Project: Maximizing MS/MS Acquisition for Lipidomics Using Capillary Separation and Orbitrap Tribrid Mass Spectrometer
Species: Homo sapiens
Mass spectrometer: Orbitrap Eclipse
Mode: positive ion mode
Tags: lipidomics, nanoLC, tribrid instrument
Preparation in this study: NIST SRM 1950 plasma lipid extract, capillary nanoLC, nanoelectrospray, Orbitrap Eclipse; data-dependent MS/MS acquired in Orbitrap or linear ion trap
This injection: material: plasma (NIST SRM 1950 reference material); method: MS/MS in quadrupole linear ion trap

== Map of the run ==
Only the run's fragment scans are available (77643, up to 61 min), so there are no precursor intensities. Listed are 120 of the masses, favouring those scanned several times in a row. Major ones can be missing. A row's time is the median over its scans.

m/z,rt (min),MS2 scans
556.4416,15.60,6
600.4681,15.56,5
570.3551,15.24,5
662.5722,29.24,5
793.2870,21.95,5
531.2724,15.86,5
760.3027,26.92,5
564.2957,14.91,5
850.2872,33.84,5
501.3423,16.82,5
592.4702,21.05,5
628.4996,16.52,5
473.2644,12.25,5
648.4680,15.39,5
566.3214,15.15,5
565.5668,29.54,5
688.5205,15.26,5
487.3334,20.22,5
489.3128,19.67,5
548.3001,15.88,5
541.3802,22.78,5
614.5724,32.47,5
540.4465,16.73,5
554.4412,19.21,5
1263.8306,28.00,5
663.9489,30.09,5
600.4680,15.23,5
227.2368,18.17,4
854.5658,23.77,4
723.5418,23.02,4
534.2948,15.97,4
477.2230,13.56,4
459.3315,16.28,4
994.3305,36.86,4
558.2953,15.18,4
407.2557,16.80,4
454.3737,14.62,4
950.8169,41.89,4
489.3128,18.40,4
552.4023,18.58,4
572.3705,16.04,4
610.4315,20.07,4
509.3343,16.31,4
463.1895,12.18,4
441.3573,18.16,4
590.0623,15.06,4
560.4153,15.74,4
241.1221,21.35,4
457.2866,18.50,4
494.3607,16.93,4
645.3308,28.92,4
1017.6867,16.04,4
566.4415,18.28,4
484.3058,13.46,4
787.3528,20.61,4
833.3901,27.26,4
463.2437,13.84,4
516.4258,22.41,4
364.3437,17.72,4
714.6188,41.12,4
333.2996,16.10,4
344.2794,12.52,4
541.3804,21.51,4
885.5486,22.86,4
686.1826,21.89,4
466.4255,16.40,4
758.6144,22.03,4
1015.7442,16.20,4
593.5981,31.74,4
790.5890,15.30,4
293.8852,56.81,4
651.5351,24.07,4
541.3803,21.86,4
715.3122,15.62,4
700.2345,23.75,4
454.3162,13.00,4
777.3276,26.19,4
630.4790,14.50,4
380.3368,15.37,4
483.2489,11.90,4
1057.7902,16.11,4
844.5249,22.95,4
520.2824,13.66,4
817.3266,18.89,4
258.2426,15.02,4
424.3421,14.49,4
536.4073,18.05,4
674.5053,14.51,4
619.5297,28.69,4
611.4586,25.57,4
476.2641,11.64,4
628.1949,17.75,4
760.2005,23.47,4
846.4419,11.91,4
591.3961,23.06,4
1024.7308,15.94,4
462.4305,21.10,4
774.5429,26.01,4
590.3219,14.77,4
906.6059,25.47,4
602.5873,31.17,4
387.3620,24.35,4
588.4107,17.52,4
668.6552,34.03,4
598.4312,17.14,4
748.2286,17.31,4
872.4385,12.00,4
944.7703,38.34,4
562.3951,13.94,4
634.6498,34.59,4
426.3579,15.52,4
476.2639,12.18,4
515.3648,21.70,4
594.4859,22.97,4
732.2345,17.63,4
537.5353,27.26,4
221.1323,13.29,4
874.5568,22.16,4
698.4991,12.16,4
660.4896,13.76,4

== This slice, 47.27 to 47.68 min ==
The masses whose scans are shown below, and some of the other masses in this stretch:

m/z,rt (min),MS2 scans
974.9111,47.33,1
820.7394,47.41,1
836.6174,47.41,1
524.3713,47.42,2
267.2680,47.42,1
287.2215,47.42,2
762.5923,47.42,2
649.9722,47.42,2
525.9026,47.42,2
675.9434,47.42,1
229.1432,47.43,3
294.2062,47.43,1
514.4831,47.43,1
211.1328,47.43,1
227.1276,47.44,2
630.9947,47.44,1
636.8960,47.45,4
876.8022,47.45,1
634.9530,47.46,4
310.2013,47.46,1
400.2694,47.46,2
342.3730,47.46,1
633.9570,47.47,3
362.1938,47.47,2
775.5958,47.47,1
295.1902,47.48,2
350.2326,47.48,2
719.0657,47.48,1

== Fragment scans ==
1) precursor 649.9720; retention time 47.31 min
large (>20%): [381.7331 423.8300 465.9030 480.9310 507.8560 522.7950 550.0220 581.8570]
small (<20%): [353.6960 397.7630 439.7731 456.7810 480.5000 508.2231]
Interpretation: Likely inorganic or metal-containing ion.

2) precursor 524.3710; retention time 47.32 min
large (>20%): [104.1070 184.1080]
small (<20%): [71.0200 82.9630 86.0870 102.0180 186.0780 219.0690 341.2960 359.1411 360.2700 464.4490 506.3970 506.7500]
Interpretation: The ion is C26H55NO7P+. Class: Glycerophospholipids.
Fragment ions:
- 104.1070 = C5H14NO+

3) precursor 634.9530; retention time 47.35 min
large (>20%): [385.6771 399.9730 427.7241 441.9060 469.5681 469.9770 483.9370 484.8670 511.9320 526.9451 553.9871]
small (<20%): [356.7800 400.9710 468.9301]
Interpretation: Likely inorganic or metal-containing ion.

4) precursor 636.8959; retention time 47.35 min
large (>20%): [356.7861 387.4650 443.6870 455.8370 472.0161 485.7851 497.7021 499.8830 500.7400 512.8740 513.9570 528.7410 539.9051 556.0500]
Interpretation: Likely inorganic or metal-containing ion.

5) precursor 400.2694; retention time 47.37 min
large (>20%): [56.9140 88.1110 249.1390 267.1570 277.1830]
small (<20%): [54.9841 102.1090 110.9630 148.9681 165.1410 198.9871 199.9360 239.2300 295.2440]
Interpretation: Ion formula probably C21H38NO6+.

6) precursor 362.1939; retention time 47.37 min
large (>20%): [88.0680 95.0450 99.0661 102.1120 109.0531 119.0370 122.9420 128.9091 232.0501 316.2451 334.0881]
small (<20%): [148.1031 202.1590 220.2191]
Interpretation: Ion formula probably C18H29NNaO5+. This ion alone may not settle the call.

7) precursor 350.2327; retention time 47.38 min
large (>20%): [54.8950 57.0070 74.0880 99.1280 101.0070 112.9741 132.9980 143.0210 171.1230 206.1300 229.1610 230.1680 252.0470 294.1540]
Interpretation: Ion formula probably C20H32NO4+. Much of the strong signal is not assigned to this ion.

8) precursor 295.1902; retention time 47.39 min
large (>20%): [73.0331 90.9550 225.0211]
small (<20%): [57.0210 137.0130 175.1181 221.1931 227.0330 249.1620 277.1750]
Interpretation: Likely siloxane background ion. A better scan would help confirm this.

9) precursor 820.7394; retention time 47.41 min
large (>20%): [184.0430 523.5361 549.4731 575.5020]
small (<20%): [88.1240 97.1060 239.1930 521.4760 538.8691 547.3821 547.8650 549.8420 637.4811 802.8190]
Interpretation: Ion formula probably C51H98NO6+. Much of the strong signal is not assigned to this ion.

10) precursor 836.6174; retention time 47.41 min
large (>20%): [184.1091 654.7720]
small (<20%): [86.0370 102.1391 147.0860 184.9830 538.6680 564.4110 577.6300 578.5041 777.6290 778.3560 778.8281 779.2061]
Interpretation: A weak lead: PC 40:5, C48H86NO8P, [M+H]+.
Fragment ions:
- 184.1091 = C6H19NO3P+

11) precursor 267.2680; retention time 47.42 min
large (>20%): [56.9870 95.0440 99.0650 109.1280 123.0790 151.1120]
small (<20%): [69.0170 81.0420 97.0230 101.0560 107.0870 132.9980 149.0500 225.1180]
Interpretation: No confident match or formula.

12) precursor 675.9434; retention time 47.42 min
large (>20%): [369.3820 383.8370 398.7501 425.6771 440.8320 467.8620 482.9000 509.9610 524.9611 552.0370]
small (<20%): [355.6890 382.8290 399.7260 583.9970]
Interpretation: Likely inorganic or metal-containing ion.

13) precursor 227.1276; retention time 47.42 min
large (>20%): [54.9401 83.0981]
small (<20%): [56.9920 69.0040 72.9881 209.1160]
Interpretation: The ion is C12H19O4+. A better scan would help confirm this. Much of the strong signal is not assigned to this ion.

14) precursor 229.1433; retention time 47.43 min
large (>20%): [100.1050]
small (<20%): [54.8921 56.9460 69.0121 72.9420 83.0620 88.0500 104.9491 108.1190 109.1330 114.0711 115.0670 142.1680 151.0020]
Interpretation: Ion formula probably C12H21O4+. This ion alone may not settle the call. Much of the strong signal is not assigned to this ion.

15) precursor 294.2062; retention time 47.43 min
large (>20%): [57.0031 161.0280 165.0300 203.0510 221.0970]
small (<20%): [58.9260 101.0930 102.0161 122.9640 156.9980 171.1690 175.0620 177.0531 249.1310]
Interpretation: Ion formula probably C17H28NO3+. Much of the strong signal is not assigned to this ion.

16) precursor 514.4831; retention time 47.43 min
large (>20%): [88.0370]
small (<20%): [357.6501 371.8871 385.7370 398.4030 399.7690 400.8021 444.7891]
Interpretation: Ion formula probably C31H64NO4+. A better scan would help confirm this. Much of the strong signal is not assigned to this ion.

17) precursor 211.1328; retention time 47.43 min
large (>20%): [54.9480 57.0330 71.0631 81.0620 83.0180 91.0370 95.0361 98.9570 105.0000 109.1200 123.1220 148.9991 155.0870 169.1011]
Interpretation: Ion formula probably C12H19O3+. Much of the strong signal is not assigned to this ion.

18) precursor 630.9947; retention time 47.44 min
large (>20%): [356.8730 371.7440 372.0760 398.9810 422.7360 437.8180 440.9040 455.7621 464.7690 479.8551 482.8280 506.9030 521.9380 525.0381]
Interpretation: Likely inorganic or metal-containing ion.

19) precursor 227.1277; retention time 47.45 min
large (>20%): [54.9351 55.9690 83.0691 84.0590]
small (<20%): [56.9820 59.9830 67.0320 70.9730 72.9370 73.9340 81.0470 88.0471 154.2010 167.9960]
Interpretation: The ion is C12H19O4+. A better scan would help confirm this. Much of the strong signal is not assigned to this ion.

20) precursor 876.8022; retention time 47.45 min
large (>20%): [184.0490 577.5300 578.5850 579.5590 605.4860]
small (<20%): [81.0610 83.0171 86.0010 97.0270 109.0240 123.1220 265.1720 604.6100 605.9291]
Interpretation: Ion formula probably C55H106NO6+.

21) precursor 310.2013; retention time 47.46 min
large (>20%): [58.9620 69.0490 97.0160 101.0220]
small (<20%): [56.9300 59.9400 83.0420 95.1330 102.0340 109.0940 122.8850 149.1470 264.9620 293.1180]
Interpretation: Ion formula probably C17H28NO4+.

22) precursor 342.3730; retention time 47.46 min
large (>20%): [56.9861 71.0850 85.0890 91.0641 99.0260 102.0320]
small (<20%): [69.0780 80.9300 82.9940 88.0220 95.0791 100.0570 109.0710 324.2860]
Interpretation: No confident match or formula.

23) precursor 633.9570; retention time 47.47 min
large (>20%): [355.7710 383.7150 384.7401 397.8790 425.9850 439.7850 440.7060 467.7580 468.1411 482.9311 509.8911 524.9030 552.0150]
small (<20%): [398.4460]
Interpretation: Likely inorganic or metal-containing ion.

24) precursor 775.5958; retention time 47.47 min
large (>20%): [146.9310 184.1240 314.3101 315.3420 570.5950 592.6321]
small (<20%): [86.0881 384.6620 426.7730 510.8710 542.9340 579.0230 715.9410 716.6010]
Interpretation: Ion formula probably C42H84N2O8P+.

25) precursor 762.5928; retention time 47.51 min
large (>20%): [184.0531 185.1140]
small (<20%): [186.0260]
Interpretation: Ion formula probably C42H83NO8P+. The selected precursor is its M+2 isotope peak.

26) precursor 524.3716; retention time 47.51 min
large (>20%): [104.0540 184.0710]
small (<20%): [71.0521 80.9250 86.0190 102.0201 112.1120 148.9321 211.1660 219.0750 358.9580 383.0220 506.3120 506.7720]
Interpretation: The ion is C26H55NO7P+.

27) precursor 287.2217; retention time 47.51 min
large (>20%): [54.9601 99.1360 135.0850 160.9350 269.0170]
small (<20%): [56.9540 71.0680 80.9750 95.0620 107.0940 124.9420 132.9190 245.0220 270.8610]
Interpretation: Ion formula probably C16H31O4+. Much of the strong signal is not assigned to this ion.

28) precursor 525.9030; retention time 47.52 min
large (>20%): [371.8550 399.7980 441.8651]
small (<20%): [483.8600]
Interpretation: Likely inorganic or metal-containing ion. A better scan would help confirm this.

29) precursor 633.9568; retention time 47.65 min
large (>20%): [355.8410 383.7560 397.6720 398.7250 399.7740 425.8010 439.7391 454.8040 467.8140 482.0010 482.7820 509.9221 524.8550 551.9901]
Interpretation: Likely inorganic or metal-containing ion.

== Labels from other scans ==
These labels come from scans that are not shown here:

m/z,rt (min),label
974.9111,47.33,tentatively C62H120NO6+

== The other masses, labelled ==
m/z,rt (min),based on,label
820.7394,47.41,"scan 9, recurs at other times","tentatively C51H98NO6+ (the spectrum may be mixed) (perhaps background, or a peak's tail)"
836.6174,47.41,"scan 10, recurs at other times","tentatively PC 40:5, C48H86NO8P [M+H]+ (perhaps background, or a peak's tail)"
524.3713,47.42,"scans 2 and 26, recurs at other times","C26H55NO7P+ (perhaps background, or a peak's tail)"
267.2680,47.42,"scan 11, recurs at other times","unknown (perhaps background, or a peak's tail)"
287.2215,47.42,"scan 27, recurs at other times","tentatively C16H31O4+ (the spectrum may be mixed) (perhaps background, or a peak's tail)"
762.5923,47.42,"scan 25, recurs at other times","perhaps an isotope peak of C42H83NO8P+ (perhaps background, or a peak's tail)"
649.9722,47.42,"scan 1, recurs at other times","probably an inorganic or metal-containing ion (perhaps background, or a peak's tail)"
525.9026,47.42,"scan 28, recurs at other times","probably an inorganic or metal-containing ion (perhaps background, or a peak's tail)"
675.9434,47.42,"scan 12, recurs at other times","probably an inorganic or metal-containing ion (perhaps background, or a peak's tail)"
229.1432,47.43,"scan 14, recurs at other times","tentatively C12H21O4+ (the spectrum may be mixed) (perhaps background, or a peak's tail)"
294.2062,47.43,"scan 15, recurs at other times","tentatively C17H28NO3+ (the spectrum may be mixed) (perhaps background, or a peak's tail)"
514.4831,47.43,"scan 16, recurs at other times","tentatively C31H64NO4+ (the spectrum may be mixed) (perhaps background, or a peak's tail)"
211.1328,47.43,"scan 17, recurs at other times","tentatively C12H19O3+ (the spectrum may be mixed) (perhaps background, or a peak's tail)"
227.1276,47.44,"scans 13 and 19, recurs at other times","probably C12H19O4+ (the spectrum may be mixed) (perhaps background, or a peak's tail)"
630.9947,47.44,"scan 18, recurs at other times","probably an inorganic or metal-containing ion (perhaps background, or a peak's tail)"
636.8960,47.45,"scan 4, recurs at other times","probably an inorganic or metal-containing ion (perhaps background, or a peak's tail)"
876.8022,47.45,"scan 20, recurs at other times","tentatively C55H106NO6+ (perhaps background, or a peak's tail)"
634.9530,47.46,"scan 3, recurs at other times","probably an inorganic or metal-containing ion (perhaps background, or a peak's tail)"
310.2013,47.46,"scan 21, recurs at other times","tentatively C17H28NO4+ (perhaps background, or a peak's tail)"
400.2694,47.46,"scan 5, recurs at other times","tentatively C21H38NO6+ (perhaps background, or a peak's tail)"
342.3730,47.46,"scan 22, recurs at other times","unknown (perhaps background, or a peak's tail)"
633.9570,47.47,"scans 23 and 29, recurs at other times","probably an inorganic or metal-containing ion (perhaps background, or a peak's tail)"
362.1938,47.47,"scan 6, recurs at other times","tentatively C18H29NNaO5+ (perhaps background, or a peak's tail)"
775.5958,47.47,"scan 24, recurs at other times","tentatively C42H84N2O8P+ (perhaps background, or a peak's tail)"
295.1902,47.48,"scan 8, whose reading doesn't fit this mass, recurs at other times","unknown (perhaps background, or a peak's tail)"
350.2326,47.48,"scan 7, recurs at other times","tentatively C20H32NO4+ (the spectrum may be mixed) (perhaps background, or a peak's tail)"
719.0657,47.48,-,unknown